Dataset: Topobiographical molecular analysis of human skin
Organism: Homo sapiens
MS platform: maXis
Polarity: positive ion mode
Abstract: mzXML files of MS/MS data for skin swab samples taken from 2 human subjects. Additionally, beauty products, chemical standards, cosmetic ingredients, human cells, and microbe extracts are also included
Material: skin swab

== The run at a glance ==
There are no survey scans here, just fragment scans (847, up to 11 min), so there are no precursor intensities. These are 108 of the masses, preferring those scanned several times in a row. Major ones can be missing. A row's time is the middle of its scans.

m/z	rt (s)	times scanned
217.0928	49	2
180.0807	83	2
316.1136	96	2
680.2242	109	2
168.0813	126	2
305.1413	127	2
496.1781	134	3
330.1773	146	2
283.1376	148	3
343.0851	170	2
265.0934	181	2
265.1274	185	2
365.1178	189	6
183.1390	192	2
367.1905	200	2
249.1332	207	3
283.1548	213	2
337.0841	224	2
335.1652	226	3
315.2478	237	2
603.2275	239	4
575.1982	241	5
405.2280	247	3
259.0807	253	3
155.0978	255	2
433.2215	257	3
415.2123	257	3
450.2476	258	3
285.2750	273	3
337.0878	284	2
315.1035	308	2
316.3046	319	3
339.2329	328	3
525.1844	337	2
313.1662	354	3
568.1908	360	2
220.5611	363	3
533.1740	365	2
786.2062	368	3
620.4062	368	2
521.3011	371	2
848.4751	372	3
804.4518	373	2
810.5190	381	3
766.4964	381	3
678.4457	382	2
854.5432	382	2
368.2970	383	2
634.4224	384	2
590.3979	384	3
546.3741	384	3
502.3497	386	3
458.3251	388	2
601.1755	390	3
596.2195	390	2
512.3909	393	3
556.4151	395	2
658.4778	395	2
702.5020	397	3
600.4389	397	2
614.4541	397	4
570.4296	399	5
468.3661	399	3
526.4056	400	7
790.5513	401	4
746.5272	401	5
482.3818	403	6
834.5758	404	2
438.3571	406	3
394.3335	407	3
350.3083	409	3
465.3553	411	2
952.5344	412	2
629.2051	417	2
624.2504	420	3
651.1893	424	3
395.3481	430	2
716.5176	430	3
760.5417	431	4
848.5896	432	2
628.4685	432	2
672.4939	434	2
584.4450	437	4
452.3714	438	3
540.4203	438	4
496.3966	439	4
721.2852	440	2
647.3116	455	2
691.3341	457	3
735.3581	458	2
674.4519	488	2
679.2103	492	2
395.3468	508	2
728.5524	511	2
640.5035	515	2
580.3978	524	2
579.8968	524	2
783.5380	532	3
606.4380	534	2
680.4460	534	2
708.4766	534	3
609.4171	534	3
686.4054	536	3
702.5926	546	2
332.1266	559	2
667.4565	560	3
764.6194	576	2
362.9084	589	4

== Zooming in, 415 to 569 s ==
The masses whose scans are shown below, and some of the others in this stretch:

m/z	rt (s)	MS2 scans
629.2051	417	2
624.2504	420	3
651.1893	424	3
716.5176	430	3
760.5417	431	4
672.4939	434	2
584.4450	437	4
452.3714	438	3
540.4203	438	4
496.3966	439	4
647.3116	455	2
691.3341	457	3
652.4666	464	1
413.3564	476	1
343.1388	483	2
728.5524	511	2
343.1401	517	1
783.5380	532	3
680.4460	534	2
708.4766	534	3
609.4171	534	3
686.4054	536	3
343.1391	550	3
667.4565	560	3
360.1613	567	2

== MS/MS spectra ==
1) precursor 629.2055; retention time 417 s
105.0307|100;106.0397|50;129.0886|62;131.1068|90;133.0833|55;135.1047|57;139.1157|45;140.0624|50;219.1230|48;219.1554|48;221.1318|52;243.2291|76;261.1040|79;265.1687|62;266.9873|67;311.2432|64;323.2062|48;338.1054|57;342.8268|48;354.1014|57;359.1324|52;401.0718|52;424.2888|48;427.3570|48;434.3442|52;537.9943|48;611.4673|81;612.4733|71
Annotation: Tentative composition C26H38NaO16+. This ion alone may not settle the call. Estimated probability 0.73.
Assigned peaks:
401.0718 = C16H17O12+
323.2062 = C15H31O7+
243.2291 = C15H31O2+
221.1318 = C17H17+
219.1554 = C11H23O4+
219.1230 = C10H19O5+
133.0833 = C6H13O3+
131.1068 = C7H15O2+
129.0886 = C7H13O2+
105.0307 = C5H6NaO+

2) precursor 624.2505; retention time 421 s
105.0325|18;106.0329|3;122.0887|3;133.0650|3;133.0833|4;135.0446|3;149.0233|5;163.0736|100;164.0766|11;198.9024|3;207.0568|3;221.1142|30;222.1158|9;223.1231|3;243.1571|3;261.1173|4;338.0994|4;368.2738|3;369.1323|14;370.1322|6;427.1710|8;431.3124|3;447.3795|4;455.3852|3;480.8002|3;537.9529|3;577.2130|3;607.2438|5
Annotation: Tentative composition C26H42NO16+. A better scan would help confirm this. Estimated probability 0.75.
Assigned peaks:
427.1710 = C24H27O7+
370.1322 = C13H24NO11+
221.1142 = C13H17O3+
163.0736 = C10H11O2+
149.0233 = C8H5O3+
105.0325 = C7H5O+

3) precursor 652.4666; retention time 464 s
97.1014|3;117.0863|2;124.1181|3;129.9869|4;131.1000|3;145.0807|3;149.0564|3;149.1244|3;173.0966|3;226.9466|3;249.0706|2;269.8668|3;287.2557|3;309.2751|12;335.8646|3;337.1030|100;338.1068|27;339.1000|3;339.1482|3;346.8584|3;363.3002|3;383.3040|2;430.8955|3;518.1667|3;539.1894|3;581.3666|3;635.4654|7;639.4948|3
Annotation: Tentative composition C35H68NNaO6P+. This ion alone may not settle the call.

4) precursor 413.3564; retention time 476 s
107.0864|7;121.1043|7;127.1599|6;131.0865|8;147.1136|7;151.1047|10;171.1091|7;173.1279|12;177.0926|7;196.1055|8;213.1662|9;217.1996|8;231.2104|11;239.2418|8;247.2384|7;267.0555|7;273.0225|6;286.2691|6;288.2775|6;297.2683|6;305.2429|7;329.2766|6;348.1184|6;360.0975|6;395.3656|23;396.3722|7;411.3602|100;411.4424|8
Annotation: Tentative composition C27H45N2O+. A better scan would help confirm this. Much of the strong signal is not assigned to this ion.

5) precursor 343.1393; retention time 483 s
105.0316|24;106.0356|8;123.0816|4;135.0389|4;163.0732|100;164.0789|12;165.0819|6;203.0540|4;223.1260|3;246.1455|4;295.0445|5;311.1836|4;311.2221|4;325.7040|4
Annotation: Tentative composition C16H23O8+. Estimated probability 0.65.
Assigned peaks:
203.0540 = C8H11O6+ loss of C8H12O2
163.0732 = C10H11O2+ loss of C6H12O6
123.0816 = C8H11O+
105.0316 = C7H5O+
Structure candidates for C16H22O8 [M+H]+, most likely first:
O=C(OCCCOC1OC(CO)C(O)C(O)C1O)c1ccccc1 (in silico) (0.10)
none of these (0.90)

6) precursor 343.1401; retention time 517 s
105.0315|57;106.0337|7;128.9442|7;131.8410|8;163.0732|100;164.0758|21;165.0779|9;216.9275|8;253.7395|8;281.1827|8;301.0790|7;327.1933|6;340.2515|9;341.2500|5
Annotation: Tentative composition C16H23O8+. A better scan would help confirm this. Estimated probability 0.65.
Assigned peaks:
163.0732 = C10H11O2+ loss of C6H12O6
105.0315 = C7H5O+

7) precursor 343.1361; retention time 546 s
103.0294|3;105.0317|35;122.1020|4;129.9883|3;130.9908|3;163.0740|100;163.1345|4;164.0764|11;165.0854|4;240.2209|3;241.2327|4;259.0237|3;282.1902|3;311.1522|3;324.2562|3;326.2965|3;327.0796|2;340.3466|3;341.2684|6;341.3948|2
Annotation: Likely formula C16H22O8 ([M+H]+, ion C16H23O8+). A better scan would help confirm this. Estimated probability 0.71.
Assigned peaks:
163.0740 = C10H11O2+ loss of C6H12O6
105.0317 = C7H5O+

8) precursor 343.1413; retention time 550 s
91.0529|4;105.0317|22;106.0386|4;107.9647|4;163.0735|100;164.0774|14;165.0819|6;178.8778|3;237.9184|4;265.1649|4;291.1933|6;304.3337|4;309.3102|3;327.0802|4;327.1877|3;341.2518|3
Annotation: Tentative composition C16H23O8+. A better scan would help confirm this. Estimated probability 0.64.
Assigned peaks:
163.0735 = C10H11O2+ loss of C6H12O6
105.0317 = C7H5O+

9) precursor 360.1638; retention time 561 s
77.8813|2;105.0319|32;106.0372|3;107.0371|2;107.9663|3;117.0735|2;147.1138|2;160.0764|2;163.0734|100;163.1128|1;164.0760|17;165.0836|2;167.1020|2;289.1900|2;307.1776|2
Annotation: Likely formula C16H22O8 ([M+NH4]+, ion C16H26NO8+). A better scan would help confirm this. Estimated probability 0.74.
Assigned peaks:
163.0734 = C10H11O2+ loss of C6H15NO6
105.0319 = C7H5O+

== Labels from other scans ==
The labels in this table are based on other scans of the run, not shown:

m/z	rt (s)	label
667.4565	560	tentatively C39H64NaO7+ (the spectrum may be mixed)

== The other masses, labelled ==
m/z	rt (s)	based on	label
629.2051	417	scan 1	tentatively C26H38NaO16+
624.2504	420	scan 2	tentatively C26H42NO16+
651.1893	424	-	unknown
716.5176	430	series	probably an ethoxylated polymer, in a series 44.026 Da apart in neutral mass
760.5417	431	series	probably an ethoxylated polymer, in a series 44.026 Da apart in neutral mass
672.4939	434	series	probably an ethoxylated polymer, in a series 44.026 Da apart in neutral mass
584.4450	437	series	probably an ethoxylated polymer, in a series 44.026 Da apart in neutral mass
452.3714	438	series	probably an ethoxylated polymer, in a series 44.026 Da apart in neutral mass
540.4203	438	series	probably an ethoxylated polymer, in a series 44.026 Da apart in neutral mass
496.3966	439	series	probably an ethoxylated polymer, in a series 44.026 Da apart in neutral mass
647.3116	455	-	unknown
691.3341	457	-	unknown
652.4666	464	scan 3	tentatively C35H68NNaO6P+
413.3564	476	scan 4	tentatively C27H45N2O+ (the spectrum may be mixed)
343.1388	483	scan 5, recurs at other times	tentatively C16H23O8+ (perhaps background, or a peak's tail)
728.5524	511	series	probably an ethoxylated polymer, in a series 44.026 Da apart in neutral mass
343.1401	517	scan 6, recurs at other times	tentatively C16H23O8+ (perhaps background, or a peak's tail)
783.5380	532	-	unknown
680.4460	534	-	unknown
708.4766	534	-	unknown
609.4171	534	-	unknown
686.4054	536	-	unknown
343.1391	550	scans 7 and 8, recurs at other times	probably C16H22O8 [M+H]+ (perhaps background, or a peak's tail)
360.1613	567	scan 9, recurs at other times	probably C16H22O8 [M+NH4]+ (perhaps background, or a peak's tail)